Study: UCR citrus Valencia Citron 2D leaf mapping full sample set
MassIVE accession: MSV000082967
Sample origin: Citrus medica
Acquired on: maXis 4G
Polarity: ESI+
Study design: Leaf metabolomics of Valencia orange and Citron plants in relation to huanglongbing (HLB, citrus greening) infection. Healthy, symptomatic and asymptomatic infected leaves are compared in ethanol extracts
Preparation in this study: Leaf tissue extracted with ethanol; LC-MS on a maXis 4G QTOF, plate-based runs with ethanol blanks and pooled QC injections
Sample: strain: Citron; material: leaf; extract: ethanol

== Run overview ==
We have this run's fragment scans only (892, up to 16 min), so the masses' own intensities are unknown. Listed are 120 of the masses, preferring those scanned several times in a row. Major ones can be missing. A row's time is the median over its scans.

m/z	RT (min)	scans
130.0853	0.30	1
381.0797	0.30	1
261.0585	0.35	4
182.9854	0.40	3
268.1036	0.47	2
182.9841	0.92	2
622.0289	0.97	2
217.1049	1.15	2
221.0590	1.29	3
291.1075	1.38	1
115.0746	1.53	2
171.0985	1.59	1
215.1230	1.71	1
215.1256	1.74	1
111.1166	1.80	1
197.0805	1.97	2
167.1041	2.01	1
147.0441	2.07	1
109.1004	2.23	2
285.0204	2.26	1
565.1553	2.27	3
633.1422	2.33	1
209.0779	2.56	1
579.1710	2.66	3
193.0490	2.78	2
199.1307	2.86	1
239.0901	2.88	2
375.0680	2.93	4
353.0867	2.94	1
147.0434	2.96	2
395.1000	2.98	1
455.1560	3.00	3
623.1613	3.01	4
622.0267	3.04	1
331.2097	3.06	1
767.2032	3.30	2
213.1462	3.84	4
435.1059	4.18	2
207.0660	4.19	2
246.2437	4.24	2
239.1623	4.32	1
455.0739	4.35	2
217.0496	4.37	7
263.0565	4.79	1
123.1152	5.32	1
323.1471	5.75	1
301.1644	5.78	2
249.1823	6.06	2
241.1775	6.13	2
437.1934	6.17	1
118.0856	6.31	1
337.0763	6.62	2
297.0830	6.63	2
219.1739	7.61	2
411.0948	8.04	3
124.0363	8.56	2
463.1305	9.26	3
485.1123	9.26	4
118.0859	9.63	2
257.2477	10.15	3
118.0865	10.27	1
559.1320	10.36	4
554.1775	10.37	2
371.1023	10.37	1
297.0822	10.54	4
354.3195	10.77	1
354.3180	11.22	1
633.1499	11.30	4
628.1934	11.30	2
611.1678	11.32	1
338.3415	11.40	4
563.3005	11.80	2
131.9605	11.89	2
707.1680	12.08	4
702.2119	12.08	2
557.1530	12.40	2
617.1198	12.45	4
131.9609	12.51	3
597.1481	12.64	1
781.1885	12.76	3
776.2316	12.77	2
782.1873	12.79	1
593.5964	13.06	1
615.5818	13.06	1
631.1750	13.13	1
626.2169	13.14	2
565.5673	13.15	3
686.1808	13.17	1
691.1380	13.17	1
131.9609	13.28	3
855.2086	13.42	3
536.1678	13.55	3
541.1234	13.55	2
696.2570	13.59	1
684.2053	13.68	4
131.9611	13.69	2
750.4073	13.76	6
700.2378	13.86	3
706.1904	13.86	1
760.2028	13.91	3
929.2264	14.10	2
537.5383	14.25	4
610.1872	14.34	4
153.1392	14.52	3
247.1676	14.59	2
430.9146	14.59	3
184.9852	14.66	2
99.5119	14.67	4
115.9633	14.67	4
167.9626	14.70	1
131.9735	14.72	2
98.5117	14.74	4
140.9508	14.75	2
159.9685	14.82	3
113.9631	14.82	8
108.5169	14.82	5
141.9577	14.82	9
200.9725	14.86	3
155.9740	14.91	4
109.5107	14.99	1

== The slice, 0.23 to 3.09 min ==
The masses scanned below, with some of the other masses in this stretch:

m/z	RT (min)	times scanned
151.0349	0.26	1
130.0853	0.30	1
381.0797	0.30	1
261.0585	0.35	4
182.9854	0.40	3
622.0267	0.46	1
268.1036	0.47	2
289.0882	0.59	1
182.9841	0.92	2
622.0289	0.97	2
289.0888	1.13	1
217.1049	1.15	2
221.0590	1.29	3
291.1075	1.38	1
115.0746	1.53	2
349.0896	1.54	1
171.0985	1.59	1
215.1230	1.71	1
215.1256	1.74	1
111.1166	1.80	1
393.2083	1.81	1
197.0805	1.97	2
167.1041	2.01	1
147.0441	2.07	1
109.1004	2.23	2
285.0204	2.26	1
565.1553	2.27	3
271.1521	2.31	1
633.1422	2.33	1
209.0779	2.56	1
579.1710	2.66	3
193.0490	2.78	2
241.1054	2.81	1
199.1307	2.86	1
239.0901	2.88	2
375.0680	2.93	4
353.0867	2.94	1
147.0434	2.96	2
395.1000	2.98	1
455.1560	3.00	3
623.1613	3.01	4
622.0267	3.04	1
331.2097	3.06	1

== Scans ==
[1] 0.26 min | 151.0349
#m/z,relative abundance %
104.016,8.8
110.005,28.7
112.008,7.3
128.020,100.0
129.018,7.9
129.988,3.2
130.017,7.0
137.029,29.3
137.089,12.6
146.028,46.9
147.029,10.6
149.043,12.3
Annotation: Likely magnesium adduct ion: MgC5H7N2O2+. Confidence 0.56.

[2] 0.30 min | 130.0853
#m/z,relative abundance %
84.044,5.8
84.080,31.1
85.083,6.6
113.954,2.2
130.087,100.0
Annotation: Losses from the precursor: CH2O2 to 84.080, C2H6O to 84.044. Tentatively Pipecolic acid, O=C(O)C1CCCCN1 (C6H11NO2, [M+H]+). Confidence 0.69.
Structure candidates for C6H11NO2 [M+H]+, most likely first:
  0.69 Pipecolic acid, O=C(O)C1CCCCN1
  0.31 other

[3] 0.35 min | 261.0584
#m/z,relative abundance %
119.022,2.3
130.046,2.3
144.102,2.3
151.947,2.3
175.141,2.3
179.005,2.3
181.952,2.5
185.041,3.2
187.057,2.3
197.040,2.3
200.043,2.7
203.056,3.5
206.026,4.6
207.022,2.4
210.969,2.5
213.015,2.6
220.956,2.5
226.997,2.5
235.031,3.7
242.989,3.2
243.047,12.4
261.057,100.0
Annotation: Losses from the precursor: H2O to 243.047, C2H2O3 to 187.057.

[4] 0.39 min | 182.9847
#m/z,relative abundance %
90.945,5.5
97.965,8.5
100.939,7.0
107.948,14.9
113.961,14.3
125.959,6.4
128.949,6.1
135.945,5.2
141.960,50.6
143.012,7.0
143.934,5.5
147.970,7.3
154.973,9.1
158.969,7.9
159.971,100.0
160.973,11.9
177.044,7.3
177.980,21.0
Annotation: Reads as inorganic or metal-containing ion. Confidence 0.80.

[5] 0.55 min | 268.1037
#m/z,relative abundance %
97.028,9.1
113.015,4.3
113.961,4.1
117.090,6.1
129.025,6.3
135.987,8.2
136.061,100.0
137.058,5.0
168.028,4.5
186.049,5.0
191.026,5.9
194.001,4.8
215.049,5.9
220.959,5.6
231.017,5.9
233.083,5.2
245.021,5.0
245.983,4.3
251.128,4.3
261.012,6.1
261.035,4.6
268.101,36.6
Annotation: Losses from the precursor: C5H8O4 to 136.061. Ion C10H14N5O4+, likely [M+H]+ of C10H13N5O4; structure open. Confidence 0.79.

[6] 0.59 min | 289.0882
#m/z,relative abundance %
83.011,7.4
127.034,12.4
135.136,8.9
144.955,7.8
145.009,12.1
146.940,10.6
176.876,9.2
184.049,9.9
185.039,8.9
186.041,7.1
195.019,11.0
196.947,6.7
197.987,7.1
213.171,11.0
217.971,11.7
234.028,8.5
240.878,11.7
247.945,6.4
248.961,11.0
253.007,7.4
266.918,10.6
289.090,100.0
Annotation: Losses from the precursor: C6H10O5 to 127.034. Ion formula probably C10H18NaO8+. A better scan would help confirm this. Some main peaks are unassigned, so the spectrum may be mixed.

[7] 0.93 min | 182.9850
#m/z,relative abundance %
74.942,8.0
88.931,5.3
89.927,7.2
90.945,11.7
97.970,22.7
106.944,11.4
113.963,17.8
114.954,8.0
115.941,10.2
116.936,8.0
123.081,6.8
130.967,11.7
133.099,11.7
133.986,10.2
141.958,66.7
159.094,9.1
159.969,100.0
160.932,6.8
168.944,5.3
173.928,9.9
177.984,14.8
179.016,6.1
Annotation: Reads as inorganic or metal-containing ion. Confidence 0.80.

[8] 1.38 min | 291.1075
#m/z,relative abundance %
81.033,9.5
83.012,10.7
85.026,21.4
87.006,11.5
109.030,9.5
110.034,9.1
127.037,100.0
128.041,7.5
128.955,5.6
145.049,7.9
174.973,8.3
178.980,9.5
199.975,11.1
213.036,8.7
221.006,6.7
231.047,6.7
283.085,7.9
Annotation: Ion formula probably C12H19O8+. A better scan would help confirm this. Some main peaks are unassigned, so the spectrum may be mixed.

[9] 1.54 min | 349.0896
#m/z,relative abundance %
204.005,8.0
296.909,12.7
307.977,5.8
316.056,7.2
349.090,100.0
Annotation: Ion formula probably C15H18NaO8+. A better scan would help confirm this.

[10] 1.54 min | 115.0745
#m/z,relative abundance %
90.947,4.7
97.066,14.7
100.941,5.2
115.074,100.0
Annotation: The ion is C6H11O2+. A better scan would help confirm this.

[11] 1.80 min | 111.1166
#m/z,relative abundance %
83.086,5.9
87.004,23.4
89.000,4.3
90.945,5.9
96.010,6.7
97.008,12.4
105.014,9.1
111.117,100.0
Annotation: Losses from the precursor: C2H4 to 83.086. Ion formula probably C8H15+.

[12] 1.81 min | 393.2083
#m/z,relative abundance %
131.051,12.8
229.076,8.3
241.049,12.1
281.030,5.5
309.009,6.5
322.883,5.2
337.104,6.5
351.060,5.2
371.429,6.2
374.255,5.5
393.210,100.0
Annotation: Ion formula probably C16H34NaO9+. Another ion of the same compound would help confirm this.

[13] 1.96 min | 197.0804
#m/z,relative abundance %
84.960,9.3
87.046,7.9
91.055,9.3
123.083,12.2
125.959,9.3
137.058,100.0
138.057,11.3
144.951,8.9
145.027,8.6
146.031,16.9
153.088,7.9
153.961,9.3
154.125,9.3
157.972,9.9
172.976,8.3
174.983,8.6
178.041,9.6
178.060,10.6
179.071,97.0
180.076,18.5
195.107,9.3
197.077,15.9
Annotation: Ion C10H13O4+, likely [M+H]+ of C10H12O4; structure open. Some main peaks are unassigned, so the spectrum may be mixed.

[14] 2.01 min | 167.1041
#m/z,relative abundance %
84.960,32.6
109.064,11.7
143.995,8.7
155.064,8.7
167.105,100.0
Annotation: Ion formula probably C8H16NaO2+.

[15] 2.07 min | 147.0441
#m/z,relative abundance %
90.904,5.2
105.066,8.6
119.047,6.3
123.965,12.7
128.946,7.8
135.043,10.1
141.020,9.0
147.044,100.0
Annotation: Ion formula probably C9H7O2+.

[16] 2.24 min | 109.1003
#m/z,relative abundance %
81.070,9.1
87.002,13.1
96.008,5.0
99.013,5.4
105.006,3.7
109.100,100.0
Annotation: Losses from the precursor: C2H4 to 81.070. Ion formula probably C8H13+. A better scan would help confirm this.

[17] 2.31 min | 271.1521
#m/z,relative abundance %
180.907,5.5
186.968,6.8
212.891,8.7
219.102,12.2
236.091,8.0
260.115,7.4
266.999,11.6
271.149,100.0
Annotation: Ion formula probably C12H24NaO5+. Another ion of the same compound would help confirm this.

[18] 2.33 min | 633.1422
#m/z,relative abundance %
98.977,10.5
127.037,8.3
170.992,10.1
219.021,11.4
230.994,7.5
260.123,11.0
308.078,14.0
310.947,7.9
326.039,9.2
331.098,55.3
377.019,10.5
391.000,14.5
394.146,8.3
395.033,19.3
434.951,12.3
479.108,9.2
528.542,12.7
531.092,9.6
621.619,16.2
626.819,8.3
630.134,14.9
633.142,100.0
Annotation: Tentatively RUTIN, CC1OC(OCC2OC(Oc3c(-c4ccc(O)c(O)c4)oc4cc(O)cc(O)c4c3=O)C(O)C(O)C2O)C(O)C(O)C1O or a related isomer (C27H30O16, [M+Na]+). Confidence 0.56.
Structure candidates for C27H30O16 [M+Na]+, most likely first:
  0.26 RUTIN, CC1OC(OCC2OC(Oc3c(-c4ccc(O)c(O)c4)oc4cc(O)cc(O)c4c3=O)C(O)C(O)C2O)C(O)C(O)C1O
  0.05 CC1OC(OC2C(O)C(CO)OC(Oc3cc(O)c4c(=O)c(O)c(-c5ccc(O)c(O)c5)oc4c3)C2O)C(O)C(O)C1O
  0.05 CC1OC(OC2C(Oc3c(O)cc4oc(-c5ccc(O)cc5)c(O)c(=O)c4c3O)OC(CO)C(O)C2O)C(O)C(O)C1O
  0.04 CC1OC(OC(CO)C2OC(Oc3c(-c4ccc(O)c(O)c4)oc4cc(O)cc(O)c4c3=O)C(O)C2O)C(O)C(O)C1O
  0.60 other

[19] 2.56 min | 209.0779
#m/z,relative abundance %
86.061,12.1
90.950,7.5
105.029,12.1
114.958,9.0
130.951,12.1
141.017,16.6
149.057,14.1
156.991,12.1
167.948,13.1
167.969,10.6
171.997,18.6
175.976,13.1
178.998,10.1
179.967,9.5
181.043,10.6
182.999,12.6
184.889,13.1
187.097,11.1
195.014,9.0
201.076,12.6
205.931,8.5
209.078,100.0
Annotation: Losses from the precursor: C2H4O2 to 149.057. The ion is C9H14NaO4+. Another ion of the same compound would help confirm this. Some main peaks are unassigned, so the spectrum may be mixed.

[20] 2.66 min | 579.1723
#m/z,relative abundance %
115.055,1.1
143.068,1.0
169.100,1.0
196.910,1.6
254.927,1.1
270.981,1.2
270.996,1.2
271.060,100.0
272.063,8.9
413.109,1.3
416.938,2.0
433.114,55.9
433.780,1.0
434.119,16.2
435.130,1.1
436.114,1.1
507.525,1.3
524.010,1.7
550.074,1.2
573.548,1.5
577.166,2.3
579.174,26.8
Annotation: Losses from the precursor: C6H10O4 to 433.114. Tentatively Isorhoifolin, CC1OC(OCC2OC(Oc3cc(O)c4c(=O)cc(-c5ccc(O)cc5)oc4c3)C(O)C(O)C2O)C(O)C(O)C1O or a related isomer (C27H30O14, [M+H]+). Confidence 0.67.

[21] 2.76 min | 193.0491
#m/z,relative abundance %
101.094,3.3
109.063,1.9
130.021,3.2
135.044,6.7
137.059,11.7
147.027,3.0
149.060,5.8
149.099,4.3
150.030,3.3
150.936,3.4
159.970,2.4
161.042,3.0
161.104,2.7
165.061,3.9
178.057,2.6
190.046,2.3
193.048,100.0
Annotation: Losses from the precursor: CO2 to 149.060. Ion formula probably C10H9O4+.

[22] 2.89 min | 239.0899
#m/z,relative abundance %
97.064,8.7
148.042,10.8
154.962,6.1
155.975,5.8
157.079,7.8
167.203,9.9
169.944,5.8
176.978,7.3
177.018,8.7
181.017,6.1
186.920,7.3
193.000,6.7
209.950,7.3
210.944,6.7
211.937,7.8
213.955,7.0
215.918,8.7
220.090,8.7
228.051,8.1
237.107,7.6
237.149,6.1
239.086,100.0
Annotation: Ion formula probably C10H16NaO5+. Another ion of the same compound would help confirm this.

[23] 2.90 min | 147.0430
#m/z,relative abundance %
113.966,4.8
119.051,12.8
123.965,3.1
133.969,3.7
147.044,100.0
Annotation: Ion formula probably C9H7O2+. A better scan would help confirm this.

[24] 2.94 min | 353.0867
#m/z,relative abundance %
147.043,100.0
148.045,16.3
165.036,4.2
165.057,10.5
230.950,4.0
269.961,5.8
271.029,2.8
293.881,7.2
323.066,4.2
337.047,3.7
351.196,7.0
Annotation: Ion C16H17O9+, likely [M+H]+ of C16H16O9; structure open. Another ion of the same compound would help confirm this. Confidence 0.89.

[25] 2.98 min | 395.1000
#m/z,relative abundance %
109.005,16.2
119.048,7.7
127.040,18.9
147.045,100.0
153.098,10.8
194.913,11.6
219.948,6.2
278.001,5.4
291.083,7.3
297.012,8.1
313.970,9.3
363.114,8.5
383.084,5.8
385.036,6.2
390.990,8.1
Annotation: Ion C18H19O10+, likely [M+H-H2O]+ of C18H20O11; structure open. A better scan would help confirm this. Confidence 0.76.

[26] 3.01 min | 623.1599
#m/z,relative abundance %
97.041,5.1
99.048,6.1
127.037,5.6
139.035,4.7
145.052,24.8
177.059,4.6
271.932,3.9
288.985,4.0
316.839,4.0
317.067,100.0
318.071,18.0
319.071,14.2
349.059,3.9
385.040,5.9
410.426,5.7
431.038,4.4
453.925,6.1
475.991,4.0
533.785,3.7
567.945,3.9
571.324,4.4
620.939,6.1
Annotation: Ion C28H31O16+, likely [M+H]+ of C28H30O16; structure open. Confidence 0.82. Likely class: Flavonoids.

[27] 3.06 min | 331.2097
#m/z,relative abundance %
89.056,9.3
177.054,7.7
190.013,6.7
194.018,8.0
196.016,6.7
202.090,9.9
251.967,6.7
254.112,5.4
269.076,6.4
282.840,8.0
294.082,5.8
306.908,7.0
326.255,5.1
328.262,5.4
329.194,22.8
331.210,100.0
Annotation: The ion is C15H32NaO6+. Another ion of the same compound would help confirm this.

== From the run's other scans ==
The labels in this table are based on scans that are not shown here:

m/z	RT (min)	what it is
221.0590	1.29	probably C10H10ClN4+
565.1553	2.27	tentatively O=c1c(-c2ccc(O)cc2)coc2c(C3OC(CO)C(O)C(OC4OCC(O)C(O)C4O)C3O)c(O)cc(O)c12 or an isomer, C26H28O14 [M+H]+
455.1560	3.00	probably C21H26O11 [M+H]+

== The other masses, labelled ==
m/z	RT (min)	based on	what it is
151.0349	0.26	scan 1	probably a magnesium adduct ion
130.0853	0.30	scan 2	tentatively Pipecolic acid, C6H11NO2 [M+H]+
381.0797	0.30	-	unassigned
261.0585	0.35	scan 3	unassigned
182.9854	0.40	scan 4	probably an inorganic or metal-containing ion
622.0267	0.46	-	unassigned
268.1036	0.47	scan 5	probably C10H13N5O4 [M+H]+
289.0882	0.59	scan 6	tentatively C10H18NaO8+ (the spectrum may be mixed)
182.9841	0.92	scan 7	probably an inorganic or metal-containing ion
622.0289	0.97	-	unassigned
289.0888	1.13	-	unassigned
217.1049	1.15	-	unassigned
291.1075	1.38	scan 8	tentatively C12H19O8+ (the spectrum may be mixed)
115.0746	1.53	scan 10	probably C6H11O2+
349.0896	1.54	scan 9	tentatively C15H18NaO8+
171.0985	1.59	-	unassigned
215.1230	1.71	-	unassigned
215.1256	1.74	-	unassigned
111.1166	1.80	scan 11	tentatively C8H15+
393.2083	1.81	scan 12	tentatively C16H34NaO9+
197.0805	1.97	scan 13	probably C10H12O4 [M+H]+ (the spectrum may be mixed)
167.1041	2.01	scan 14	tentatively C8H16NaO2+
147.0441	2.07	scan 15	tentatively C9H7O2+
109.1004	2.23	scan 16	tentatively C8H13+
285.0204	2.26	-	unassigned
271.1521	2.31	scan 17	tentatively C12H24NaO5+
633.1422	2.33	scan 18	tentatively RUTIN or an isomer, C27H30O16 [M+Na]+
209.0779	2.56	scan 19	probably C9H14NaO4+ (the spectrum may be mixed)
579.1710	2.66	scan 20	tentatively Isorhoifolin or an isomer, C27H30O14 [M+H]+
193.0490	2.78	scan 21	tentatively C10H9O4+
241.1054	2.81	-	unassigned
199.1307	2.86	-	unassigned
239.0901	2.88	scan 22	tentatively C10H16NaO5+
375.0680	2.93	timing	probably [M+Na]+ of the molecule that gives 353.0867 (C16H16O9)
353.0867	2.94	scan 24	probably C16H16O9 [M+H]+
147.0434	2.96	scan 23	tentatively C9H7O2+
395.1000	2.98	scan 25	probably C18H20O11 [M+H-H2O]+
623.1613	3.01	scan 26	probably C28H30O16 [M+H]+
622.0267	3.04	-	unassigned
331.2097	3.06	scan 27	probably C15H32NaO6+

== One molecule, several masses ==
- At 2.94 min, 2 masses probably come from one molecule, C16H16O9: 353.0867 [M+H]+ and 375.0680 [M+Na]+.